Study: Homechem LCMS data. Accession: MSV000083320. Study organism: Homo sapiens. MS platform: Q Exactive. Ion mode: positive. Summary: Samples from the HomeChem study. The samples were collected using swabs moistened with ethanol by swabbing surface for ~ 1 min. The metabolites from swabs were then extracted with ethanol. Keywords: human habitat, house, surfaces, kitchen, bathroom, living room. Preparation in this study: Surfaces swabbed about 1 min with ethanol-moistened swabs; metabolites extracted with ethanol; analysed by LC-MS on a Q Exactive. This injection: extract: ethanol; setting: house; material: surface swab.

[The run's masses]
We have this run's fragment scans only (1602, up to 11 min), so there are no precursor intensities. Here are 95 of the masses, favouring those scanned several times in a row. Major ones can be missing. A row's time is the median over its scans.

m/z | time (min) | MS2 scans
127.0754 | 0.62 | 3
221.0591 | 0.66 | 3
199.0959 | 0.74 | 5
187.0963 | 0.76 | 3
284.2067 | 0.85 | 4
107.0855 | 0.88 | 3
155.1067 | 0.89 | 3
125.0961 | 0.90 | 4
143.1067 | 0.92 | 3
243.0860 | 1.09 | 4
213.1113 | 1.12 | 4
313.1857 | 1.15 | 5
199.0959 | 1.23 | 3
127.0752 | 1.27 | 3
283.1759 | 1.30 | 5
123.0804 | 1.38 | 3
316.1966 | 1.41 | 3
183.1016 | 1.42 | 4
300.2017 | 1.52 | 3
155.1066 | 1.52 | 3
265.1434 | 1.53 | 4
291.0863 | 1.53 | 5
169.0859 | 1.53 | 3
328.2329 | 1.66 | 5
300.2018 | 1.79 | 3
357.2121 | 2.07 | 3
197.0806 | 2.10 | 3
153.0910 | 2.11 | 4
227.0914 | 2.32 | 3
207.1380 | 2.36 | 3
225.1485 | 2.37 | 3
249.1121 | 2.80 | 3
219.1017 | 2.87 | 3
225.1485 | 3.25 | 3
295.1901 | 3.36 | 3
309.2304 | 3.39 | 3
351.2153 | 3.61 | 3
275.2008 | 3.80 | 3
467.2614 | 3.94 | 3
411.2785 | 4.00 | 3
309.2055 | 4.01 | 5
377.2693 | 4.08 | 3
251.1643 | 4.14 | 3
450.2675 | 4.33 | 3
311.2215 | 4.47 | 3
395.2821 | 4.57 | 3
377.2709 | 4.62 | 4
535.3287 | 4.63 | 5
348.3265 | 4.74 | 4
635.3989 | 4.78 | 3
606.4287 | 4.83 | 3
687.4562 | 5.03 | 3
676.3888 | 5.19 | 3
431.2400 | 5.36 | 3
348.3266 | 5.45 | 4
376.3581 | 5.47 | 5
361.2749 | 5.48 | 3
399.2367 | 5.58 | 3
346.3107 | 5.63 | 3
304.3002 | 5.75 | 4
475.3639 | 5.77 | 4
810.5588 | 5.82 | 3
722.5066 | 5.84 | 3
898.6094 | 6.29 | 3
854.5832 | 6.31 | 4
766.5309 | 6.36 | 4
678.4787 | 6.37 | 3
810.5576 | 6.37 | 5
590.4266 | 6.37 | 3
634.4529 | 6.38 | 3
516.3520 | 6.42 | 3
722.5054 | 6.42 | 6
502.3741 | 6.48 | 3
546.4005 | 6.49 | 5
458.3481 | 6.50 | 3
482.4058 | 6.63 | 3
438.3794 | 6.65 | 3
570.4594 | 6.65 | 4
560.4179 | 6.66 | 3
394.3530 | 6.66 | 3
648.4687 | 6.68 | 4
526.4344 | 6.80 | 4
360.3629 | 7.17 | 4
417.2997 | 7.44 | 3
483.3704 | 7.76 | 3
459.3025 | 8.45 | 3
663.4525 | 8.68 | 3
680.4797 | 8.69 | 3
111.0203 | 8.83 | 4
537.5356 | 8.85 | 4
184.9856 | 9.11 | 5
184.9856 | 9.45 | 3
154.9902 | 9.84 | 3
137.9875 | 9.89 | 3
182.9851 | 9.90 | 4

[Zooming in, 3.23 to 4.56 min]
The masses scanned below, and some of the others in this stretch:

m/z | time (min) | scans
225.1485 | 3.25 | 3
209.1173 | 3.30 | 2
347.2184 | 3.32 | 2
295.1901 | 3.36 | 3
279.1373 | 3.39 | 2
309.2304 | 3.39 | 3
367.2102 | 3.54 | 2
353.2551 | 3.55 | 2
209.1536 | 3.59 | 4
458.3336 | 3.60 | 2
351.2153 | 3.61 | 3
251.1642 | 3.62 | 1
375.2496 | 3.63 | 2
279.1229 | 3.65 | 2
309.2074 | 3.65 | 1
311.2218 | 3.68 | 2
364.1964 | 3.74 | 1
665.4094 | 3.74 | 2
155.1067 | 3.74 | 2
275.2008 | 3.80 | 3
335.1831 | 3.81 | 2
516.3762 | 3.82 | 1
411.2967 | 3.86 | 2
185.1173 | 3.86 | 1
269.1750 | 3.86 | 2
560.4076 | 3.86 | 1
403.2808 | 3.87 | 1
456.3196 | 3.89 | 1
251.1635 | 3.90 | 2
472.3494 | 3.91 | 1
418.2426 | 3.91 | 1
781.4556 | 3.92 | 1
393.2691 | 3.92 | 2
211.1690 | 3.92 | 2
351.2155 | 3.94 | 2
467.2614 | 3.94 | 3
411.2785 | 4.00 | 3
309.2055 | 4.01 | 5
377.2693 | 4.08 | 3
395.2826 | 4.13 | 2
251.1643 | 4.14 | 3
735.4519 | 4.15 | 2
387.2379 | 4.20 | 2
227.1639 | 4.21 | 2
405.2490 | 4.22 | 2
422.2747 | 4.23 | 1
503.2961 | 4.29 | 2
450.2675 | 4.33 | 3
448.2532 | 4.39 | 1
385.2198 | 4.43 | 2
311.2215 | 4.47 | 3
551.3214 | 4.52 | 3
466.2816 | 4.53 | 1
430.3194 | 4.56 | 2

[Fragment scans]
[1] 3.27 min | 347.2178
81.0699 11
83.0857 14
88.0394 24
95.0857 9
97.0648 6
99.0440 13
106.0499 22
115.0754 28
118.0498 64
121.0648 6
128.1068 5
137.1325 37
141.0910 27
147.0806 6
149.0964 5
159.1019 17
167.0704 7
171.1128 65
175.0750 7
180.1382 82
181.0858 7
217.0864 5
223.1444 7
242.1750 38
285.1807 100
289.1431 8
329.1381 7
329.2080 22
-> Tentative composition C16H31N2O6+.
Structure candidates for C16H30N2O6 [M+H]+, most likely first: CC1(C)CC(NC(=O)OCCO)CC(C)(CNC(=O)OCCO)C1 43% | none of these 57%
Fragment ions: 81.0699 C6H9+ | 83.0857 C6H11+ | 88.0394 C3H6NO2+ | 95.0857 C7H11+ | 97.0648 C6H9O+ | 99.0440 C5H7O2+ | 106.0499 C3H8NO3+ | 115.0754 C6H11O2+ | 118.0498 C4H8NO3+ | 121.0648 C8H9O+ | 128.1068 C7H14NO+ | 137.1325 C10H17+ | 141.0910 C8H13O2+ | 147.0806 C10H11O+ | 149.0964 C10H13O+ | 159.1019 C8H15O3+ loss of C8H16N2O3 | 167.0704 C9H11O3+ | 171.1128 C8H15N2O2+ loss of C8H16O4 | 175.0750 C11H11O2+ | 180.1382 C11H18NO+ loss of C5H13NO5 | 181.0858 C10H13O3+ | 242.1750 C13H24NO3+ loss of C3H7NO3 | 285.1807 C14H25N2O4+ loss of C2H6O2 | 329.2080 C16H29N2O5+ loss of H2O

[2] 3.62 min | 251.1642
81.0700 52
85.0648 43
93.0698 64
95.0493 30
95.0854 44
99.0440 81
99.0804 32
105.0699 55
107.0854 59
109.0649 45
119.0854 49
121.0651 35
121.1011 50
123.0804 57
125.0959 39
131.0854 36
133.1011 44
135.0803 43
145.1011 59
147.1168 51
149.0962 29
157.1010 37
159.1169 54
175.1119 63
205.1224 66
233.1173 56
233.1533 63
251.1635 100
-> The ion is C15H23O3+.
Fragment ions: 81.0700 C6H9+ loss of C9H14O3 | 85.0648 C5H9O+ loss of C10H14O2 | 93.0698 C7H9+ loss of C8H14O3 | 95.0493 C6H7O+ loss of C9H16O2 | 95.0854 C7H11+ loss of C8H12O3 | 99.0440 C5H7O2+ loss of C10H16O | 99.0804 C6H11O+ loss of C9H12O2 | 105.0699 C8H9+ loss of C7H14O3 | 107.0854 C8H11+ loss of C7H12O3 | 109.0649 C7H9O+ loss of C8H14O2 | 119.0854 C9H11+ loss of C6H12O3 | 121.0651 C8H9O+ loss of C7H14O2 | 121.1011 C9H13+ loss of C6H10O3 | 123.0804 C8H11O+ loss of C7H12O2 | 125.0959 C8H13O+ loss of C7H10O2 | 131.0854 C10H11+ loss of C5H12O3 | 133.1011 C10H13+ loss of C5H10O3 | 135.0803 C9H11O+ loss of C6H12O2 | 145.1011 C11H13+ loss of C4H10O3 | 147.1168 C11H15+ loss of C4H8O3 | 149.0962 C10H13O+ loss of C5H10O2 | 157.1010 C12H13+ | 159.1169 C12H15+ loss of C3H8O3 | 175.1119 C12H15O+ loss of C3H8O2 | 205.1224 C13H17O2+ loss of C2H6O | 233.1533 C15H21O2+ loss of H2O | 251.1635 C15H23O3+ (precursor)

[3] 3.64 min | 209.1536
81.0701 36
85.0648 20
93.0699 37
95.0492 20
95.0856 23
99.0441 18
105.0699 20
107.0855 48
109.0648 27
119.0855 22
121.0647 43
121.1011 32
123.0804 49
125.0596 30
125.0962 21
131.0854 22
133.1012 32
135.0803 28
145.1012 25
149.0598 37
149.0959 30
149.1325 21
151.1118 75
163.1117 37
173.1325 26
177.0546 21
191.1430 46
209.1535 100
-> The ion is C13H21O2+.
Fragment ions: 81.0701 C6H9+ loss of C7H12O2 | 85.0648 C5H9O+ loss of C8H12O | 93.0699 C7H9+ loss of C6H12O2 | 95.0492 C6H7O+ loss of C7H14O | 95.0856 C7H11+ loss of C6H10O2 | 99.0441 C5H7O2+ loss of C8H14 | 105.0699 C8H9+ loss of C5H12O2 | 107.0855 C8H11+ loss of C5H10O2 | 109.0648 C7H9O+ loss of C6H12O | 119.0855 C9H11+ loss of C4H10O2 | 121.0647 C8H9O+ loss of C5H12O | 121.1011 C9H13+ loss of C4H8O2 | 123.0804 C8H11O+ loss of C5H10O | 125.0596 C7H9O2+ loss of C6H12 | 125.0962 C8H13O+ loss of C5H8O | 131.0854 C10H11+ | 133.1012 C10H13+ loss of C3H8O2 | 135.0803 C9H11O+ loss of C4H10O | 145.1012 C11H13+ | 149.0959 C10H13O+ loss of C3H8O | 149.1325 C11H17+ loss of C2H4O2 | 151.1118 C10H15O+ loss of C3H6O | 163.1117 C11H15O+ loss of C2H6O | 173.1325 C13H17+ loss of 2 H2O | 191.1430 C13H19O+ loss of H2O | 209.1535 C13H21O2+ (precursor)

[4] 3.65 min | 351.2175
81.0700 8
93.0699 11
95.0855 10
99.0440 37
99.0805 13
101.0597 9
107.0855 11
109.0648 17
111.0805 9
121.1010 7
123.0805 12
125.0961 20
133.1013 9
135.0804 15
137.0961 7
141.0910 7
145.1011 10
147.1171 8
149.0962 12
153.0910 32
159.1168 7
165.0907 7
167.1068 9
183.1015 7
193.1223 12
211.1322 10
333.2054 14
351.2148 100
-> Likely formula C20H30O5 ([M+H]+, ion C20H31O5+).
Fragment ions: 81.0700 C6H9+ | 93.0699 C7H9+ | 95.0855 C7H11+ | 99.0440 C5H7O2+ | 99.0805 C6H11O+ | 101.0597 C5H9O2+ | 107.0855 C8H11+ | 109.0648 C7H9O+ | 111.0805 C7H11O+ | 121.1010 C9H13+ | 123.0805 C8H11O+ | 125.0961 C8H13O+ | 133.1013 C10H13+ | 135.0804 C9H11O+ | 137.0961 C9H13O+ | 141.0910 C8H13O2+ | 145.1011 C11H13+ | 147.1171 C11H15+ | 149.0962 C10H13O+ | 153.0910 C9H13O2+ loss of C11H18O3 | 159.1168 C12H15+ loss of C8H16O5 | 165.0907 C10H13O2+ loss of C10H18O3 | 167.1068 C10H15O2+ loss of C10H16O3 | 183.1015 C10H15O3+ loss of C10H16O2 | 193.1223 C12H17O2+ loss of C8H14O3 | 211.1322 C12H19O3+ loss of C8H12O2 | 333.2054 C20H29O4+ loss of H2O | 351.2148 C20H31O5+ (precursor)

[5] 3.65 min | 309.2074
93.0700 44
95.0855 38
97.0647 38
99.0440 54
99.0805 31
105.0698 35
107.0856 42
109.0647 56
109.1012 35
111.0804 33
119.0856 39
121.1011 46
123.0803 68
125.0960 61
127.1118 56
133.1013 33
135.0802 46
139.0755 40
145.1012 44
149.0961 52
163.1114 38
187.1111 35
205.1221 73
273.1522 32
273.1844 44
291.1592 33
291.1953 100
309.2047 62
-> The ion is C18H29O4+.
Fragment ions: 93.0700 C7H9+ | 95.0855 C7H11+ | 97.0647 C6H9O+ | 99.0440 C5H7O2+ | 99.0805 C6H11O+ | 105.0698 C8H9+ | 107.0856 C8H11+ | 109.0647 C7H9O+ | 109.1012 C8H13+ | 111.0804 C7H11O+ loss of C11H18O3 | 119.0856 C9H11+ loss of C9H18O4 | 121.1011 C9H13+ loss of C9H16O4 | 123.0803 C8H11O+ loss of C10H18O3 | 125.0960 C8H13O+ loss of C10H16O3 | 127.1118 C8H15O+ loss of C10H14O3 | 133.1013 C10H13+ loss of C8H16O4 | 135.0802 C9H11O+ loss of C9H18O3 | 139.0755 C8H11O2+ loss of C10H18O2 | 145.1012 C11H13+ loss of C7H16O4 | 149.0961 C10H13O+ loss of C8H16O3 | 163.1114 C11H15O+ loss of C7H14O3 | 205.1221 C13H17O2+ loss of C5H12O2 | 273.1844 C18H25O2+ loss of 2 H2O | 291.1953 C18H27O3+ loss of H2O | 309.2047 C18H29O4+ (precursor)

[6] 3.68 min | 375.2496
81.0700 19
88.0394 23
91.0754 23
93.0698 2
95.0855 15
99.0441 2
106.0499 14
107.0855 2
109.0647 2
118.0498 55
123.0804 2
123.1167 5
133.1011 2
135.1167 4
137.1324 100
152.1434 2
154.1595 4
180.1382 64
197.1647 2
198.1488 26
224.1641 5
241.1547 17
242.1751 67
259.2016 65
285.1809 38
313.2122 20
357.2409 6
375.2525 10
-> Likely formula C18H34N2O6 ([M+H]+, ion C18H35N2O6+).
Fragment ions: 81.0700 C6H9+ | 88.0394 C3H6NO2+ | 91.0754 C4H11O2+ | 95.0855 C7H11+ | 106.0499 C3H8NO3+ | 118.0498 C4H8NO3+ | 123.1167 C9H15+ | 137.1324 C10H17+ | 154.1595 C10H20N+ | 180.1382 C11H18NO+ loss of C7H17NO5 | 198.1488 C11H20NO2+ loss of C7H15NO4 | 224.1641 C13H22NO2+ loss of C5H13NO4 | 241.1547 C12H21N2O3+ loss of C6H14O3 | 242.1751 C13H24NO3+ loss of C5H11NO3 | 259.2016 C13H27N2O3+ loss of C5H8O3 | 285.1809 C14H25N2O4+ loss of C4H10O2 | 313.2122 C16H29N2O4+ loss of C2H6O2 | 375.2525 C18H35N2O6+ (precursor)

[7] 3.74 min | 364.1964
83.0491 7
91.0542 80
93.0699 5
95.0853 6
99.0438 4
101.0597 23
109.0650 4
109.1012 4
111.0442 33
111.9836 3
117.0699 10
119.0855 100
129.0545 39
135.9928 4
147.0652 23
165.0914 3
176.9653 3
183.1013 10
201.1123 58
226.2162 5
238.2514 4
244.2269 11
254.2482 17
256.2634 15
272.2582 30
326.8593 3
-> Likely formula C16H26O8 ([M+NH4]+, ion C16H30NO8+). Class: Carboxylic acids and derivatives.
Structure candidates for C16H26O8 [M+NH4]+, most likely first: 6-[4-(5-carboxypentanoyloxy)butoxy]-6-oxohexanoic acid, O=C(O)CCCCC(=O)OCCCCOC(=O)CCCCC(=O)O 35% | 6-[3-(5-carboxypentanoyloxy)butoxy]-6-oxohexanoic acid, CC(CCOC(=O)CCCCC(=O)O)OC(=O)CCCCC(=O)O 7% | none of these 58%
Fragment ions: 83.0491 C5H7O+ | 91.0542 C7H7+ | 93.0699 C7H9+ | 95.0853 C7H11+ | 99.0438 C5H7O2+ | 101.0597 C5H9O2+ | 109.0650 C7H9O+ | 109.1012 C8H13+ | 111.0442 C6H7O2+ | 117.0699 C9H9+ | 119.0855 C9H11+ | 129.0545 C6H9O3+ | 147.0652 C6H11O4+ | 183.1013 C10H15O3+ loss of C6H15NO5 | 201.1123 C10H17O4+ loss of C6H13NO4

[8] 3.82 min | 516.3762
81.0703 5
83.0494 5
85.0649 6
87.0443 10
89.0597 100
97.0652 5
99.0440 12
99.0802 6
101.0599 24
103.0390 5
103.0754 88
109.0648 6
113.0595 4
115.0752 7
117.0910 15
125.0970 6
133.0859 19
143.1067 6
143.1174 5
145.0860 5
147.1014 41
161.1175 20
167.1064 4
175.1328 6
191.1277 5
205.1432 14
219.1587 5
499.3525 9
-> Likely formula C24H50O10 ([M+NH4]+, ion C24H54NO10+).
Fragment ions: 81.0703 C6H9+ | 83.0494 C5H7O+ | 85.0649 C5H9O+ | 87.0443 C4H7O2+ | 89.0597 C4H9O2+ | 97.0652 C6H9O+ | 99.0440 C5H7O2+ | 99.0802 C6H11O+ | 101.0599 C5H9O2+ | 103.0390 C4H7O3+ | 103.0754 C5H11O2+ | 109.0648 C7H9O+ | 113.0595 C6H9O2+ | 115.0752 C6H11O2+ | 117.0910 C6H13O2+ | 125.0970 C8H13O+ | 133.0859 C6H13O3+ | 143.1067 C8H15O2+ | 145.0860 C7H13O3+ | 147.1014 C7H15O3+ | 161.1175 C8H17O3+ | 167.1064 C10H15O2+ | 175.1328 C9H19O3+ | 191.1277 C9H19O4+ | 205.1432 C10H21O4+ | 219.1587 C11H23O4+

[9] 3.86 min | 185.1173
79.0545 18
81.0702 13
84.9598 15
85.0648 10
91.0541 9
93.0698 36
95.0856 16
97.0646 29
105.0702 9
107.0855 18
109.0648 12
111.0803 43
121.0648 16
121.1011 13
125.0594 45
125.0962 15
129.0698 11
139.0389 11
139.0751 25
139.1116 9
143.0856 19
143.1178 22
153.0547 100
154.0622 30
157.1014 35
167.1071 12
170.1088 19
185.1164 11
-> The ion is C10H17O3+. May be an in-source fragment.
Fragment ions: 79.0545 C6H7+ loss of C4H10O3 | 81.0702 C6H9+ loss of C4H8O3 | 85.0648 C5H9O+ loss of C5H8O2 | 91.0541 C7H7+ | 93.0698 C7H9+ loss of C3H8O3 | 95.0856 C7H11+ loss of C3H6O3 | 97.0646 C6H9O+ loss of C4H8O2 | 105.0702 C8H9+ | 107.0855 C8H11+ loss of C2H6O3 | 109.0648 C7H9O+ loss of C3H8O2 | 111.0803 C7H11O+ loss of C3H6O2 | 121.0648 C8H9O+ | 121.1011 C9H13+ loss of CH2O2 + H2O | 125.0594 C7H9O2+ loss of C3H8O | 125.0962 C8H13O+ loss of C2H4O2 | 139.0751 C8H11O2+ loss of C2H6O | 139.1116 C9H15O+ loss of CH2O2 | 167.1071 C10H15O2+ loss of H2O | 185.1164 C10H17O3+ (precursor)

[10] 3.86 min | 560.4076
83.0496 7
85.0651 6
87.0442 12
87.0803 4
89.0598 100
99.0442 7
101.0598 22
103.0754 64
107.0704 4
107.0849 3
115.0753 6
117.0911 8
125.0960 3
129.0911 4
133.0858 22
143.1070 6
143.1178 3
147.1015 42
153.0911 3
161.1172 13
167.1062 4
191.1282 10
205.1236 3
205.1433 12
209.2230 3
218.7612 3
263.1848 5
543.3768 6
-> Ranked ion formulas (unconfirmed): C30H59NO6P+ 0.66. If right, neutral C30H58NO6P, [M+H]+. Assuming C30H59NO6P+: assigned product ions: 161.1172 C8H17O3+, 147.1015 C7H15O3+, 143.1070 C8H15O2+, 117.0911 C6H13O2+, 115.0753 C6H11O2+, 103.0754 C5H11O2+, 101.0598 C5H9O2+, 99.0442 C5H7O2+, 87.0442 C4H7O2+, 85.0651 C5H9O+, 83.0496 C5H7O+.

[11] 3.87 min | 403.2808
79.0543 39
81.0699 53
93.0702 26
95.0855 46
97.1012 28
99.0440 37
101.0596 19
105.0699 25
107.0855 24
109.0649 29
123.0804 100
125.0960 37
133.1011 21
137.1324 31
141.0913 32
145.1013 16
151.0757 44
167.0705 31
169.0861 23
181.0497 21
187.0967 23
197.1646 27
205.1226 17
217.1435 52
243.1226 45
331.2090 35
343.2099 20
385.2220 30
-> Tentative composition C20H39N2O6+. This ion alone may not settle the call.
Fragment ions: 79.0543 C6H7+ | 81.0699 C6H9+ | 93.0702 C7H9+ | 95.0855 C7H11+ | 97.1012 C7H13+ | 99.0440 C5H7O2+ | 101.0596 C5H9O2+ | 105.0699 C8H9+ | 107.0855 C8H11+ | 109.0649 C7H9O+ | 123.0804 C8H11O+ | 125.0960 C8H13O+ | 133.1011 C10H13+ | 137.1324 C10H17+ | 141.0913 C8H13O2+ | 145.1013 C11H13+ | 151.0757 C9H11O2+ | 167.0705 C9H11O3+ | 169.0861 C9H13O3+ | 181.0497 C9H9O4+ | 187.0967 C9H15O4+ | 197.1646 C11H21N2O+ | 205.1226 C13H17O2+ | 217.1435 C11H21O4+ loss of C9H18N2O2 | 243.1226 C12H19O5+ loss of C8H20N2O

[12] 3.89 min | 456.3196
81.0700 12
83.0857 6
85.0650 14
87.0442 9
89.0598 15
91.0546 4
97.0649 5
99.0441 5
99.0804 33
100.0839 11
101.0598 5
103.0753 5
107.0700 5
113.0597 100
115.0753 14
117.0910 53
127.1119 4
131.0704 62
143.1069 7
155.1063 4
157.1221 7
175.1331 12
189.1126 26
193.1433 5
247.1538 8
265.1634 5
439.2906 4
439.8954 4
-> By mass alone: 143.1069 C8H15O2+, 131.0704 C6H11O3+, 117.0910 C6H13O2+, 113.0597 C6H9O2+, 101.0598 C5H9O2+, 99.0804 C6H11O+, 99.0441 C5H7O2+, 89.0598 C4H9O2+, 87.0442 C4H7O2+, 85.0650 C5H9O+, 83.0857 C6H11+, 81.0700 C6H9+.

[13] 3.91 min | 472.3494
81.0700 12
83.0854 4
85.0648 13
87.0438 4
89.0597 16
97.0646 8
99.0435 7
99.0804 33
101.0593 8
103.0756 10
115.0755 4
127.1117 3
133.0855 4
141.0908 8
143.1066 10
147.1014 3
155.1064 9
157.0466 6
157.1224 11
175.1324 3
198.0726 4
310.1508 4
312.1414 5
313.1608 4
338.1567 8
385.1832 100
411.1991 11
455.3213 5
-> Tentative composition C22H50NO9+. This scan alone may not settle the call.

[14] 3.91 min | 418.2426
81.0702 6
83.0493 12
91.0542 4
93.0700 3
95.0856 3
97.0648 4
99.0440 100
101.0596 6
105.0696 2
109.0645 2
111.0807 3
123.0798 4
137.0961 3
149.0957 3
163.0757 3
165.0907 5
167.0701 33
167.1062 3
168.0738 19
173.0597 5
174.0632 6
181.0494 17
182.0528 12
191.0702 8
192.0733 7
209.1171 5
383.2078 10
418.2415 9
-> By mass alone: 101.0596 C5H9O2+, 99.0440 C5H7O2+, 83.0493 C5H7O+, 81.0702 C6H9+.

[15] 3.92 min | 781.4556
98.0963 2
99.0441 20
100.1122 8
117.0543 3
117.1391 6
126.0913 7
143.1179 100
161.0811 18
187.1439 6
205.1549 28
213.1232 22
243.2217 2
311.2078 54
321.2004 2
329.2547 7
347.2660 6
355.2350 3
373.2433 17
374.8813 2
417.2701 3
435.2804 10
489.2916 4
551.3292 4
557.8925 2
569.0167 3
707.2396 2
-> By mass alone: 143.1179 C7H15N2O+, 117.1391 C6H17N2+, 100.1122 C6H14N+, 99.0441 C5H7O2+.

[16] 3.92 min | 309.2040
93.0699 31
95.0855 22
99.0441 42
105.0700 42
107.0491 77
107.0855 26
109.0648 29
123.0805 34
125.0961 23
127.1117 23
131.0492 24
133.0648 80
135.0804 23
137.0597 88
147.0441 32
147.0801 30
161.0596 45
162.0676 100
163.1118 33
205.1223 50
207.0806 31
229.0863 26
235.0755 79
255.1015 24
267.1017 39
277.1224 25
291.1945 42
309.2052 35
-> Tentative composition C18H29O4+.
Fragment ions: 93.0699 C7H9+ | 95.0855 C7H11+ | 99.0441 C5H7O2+ | 105.0700 C8H9+ | 107.0491 C7H7O+ | 107.0855 C8H11+ | 109.0648 C7H9O+ | 123.0805 C8H11O+ loss of C10H18O3 | 125.0961 C8H13O+ loss of C10H16O3 | 127.1117 C8H15O+ loss of C10H14O3 | 131.0492 C9H7O+ | 133.0648 C9H9O+ loss of C9H20O3 | 135.0804 C9H11O+ loss of C9H18O3 | 137.0597 C8H9O2+ loss of C10H20O2 | 147.0441 C9H7O2+ | 147.0801 C10H11O+ loss of C8H18O3 | 161.0596 C10H9O2+ | 162.0676 C10H10O2+• | 163.1118 C11H15O+ loss of C7H14O3 | 205.1223 C13H17O2+ loss of C5H12O2 | 291.1945 C18H27O3+ loss of H2O | 309.2052 C18H29O4+ (precursor)

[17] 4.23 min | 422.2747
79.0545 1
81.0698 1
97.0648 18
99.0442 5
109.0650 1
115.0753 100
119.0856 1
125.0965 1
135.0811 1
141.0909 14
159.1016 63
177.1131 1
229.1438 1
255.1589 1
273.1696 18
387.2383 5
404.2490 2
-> Likely formula C20H36O8 ([M+NH4]+, ion C20H40NO8+).
Structure candidates for C20H36O8 [M+NH4]+, most likely first: O=C(CCCCCOC(=O)CCCCCOC(=O)CCCCCO)OCCO 14% | O=C(CCCCCO)OCCCCCC(=O)OCCOC(=O)CCCCCO (in silico) 5% | none of these 81%
Fragment ions: 97.0648 C6H9O+ | 99.0442 C5H7O2+ | 115.0753 C6H11O2+ | 141.0909 C8H13O2+ | 159.1016 C8H15O3+ | 273.1696 C14H25O5+ loss of C6H15NO3 | 387.2383 C20H35O7+ loss of H2O + NH3

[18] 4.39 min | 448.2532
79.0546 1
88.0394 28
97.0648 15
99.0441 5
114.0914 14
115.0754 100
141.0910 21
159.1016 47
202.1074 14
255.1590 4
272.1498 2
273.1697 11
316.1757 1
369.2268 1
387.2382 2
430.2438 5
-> Level 4: C21H38NO9+.
Fragment ions: 88.0394 C3H6NO2+ | 97.0648 C6H9O+ | 99.0441 C5H7O2+ | 114.0914 C6H12NO+ | 115.0754 C6H11O2+ | 141.0910 C8H13O2+ | 159.1016 C8H15O3+ | 202.1074 C9H16NO4+ | 255.1590 C14H23O4+ loss of C7H15NO5 | 273.1697 C14H25O5+ loss of C7H13NO4 | 430.2438 C21H36NO8+ loss of H2O

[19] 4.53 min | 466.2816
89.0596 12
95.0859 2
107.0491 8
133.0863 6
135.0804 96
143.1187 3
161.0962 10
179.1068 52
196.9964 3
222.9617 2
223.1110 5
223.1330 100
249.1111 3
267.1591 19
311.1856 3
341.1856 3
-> Likely formula C25H36O7 ([M+NH4]+, ion C25H40NO7+).
Structure candidates for C25H36O7 [M+NH4]+, most likely first: CC(C)(c1ccc(OCCOCCO)cc1)c1ccc(OCCOCCOCCO)cc1 (in silico) 21% | none of these 79%
Fragment ions: 107.0491 C7H7O+ | 135.0804 C9H11O+ | 161.0962 C11H13O+ | 179.1068 C11H15O2+ | 223.1110 C16H15O+ | 223.1330 C13H19O3+ | 267.1591 C15H23O4+ loss of C10H17NO3

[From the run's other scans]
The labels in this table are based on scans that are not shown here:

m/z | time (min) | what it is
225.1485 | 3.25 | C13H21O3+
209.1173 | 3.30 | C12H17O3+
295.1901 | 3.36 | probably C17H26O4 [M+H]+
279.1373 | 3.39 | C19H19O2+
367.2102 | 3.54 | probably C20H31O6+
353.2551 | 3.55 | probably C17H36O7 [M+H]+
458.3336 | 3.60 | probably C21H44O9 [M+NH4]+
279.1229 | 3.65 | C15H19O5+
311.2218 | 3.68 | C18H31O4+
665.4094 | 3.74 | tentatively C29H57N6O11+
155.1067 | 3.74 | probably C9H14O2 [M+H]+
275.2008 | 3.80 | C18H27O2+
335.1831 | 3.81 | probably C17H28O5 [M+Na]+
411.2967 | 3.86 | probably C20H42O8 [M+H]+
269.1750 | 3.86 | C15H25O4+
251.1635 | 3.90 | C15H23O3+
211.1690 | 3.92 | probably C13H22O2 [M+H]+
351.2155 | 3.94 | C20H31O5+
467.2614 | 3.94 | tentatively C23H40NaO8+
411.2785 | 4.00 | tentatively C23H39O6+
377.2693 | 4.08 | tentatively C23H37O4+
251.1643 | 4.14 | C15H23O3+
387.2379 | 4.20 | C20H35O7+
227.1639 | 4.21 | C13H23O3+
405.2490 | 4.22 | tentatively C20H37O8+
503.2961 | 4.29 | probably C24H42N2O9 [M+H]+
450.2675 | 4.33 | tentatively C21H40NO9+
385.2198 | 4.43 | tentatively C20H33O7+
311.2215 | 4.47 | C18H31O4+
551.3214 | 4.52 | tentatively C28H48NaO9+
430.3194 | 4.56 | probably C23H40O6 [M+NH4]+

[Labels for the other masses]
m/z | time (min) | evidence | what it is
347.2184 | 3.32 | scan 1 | tentatively C16H31N2O6+
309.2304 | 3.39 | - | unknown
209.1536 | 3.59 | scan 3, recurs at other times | C13H21O2+ (perhaps background, or a peak's tail)
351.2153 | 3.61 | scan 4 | probably C20H30O5 [M+H]+
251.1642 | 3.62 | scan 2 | C15H23O3+
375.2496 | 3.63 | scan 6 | probably C18H34N2O6 [M+H]+
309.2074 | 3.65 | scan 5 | C18H29O4+
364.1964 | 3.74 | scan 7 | probably C16H26O8 [M+NH4]+
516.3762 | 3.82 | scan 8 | probably C24H50O10 [M+NH4]+
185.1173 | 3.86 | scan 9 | C10H17O3+
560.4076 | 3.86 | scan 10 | unknown
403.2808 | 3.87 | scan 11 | tentatively C20H39N2O6+
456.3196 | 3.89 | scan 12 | unknown
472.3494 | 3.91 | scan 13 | tentatively C22H50NO9+
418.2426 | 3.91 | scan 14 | unknown
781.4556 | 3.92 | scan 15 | unknown
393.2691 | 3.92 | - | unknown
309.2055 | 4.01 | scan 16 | tentatively C18H29O4+
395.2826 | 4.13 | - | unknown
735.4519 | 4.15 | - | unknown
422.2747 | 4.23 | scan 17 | probably C20H36O8 [M+NH4]+
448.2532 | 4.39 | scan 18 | C21H38NO9+
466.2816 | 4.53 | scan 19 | probably C25H36O7 [M+NH4]+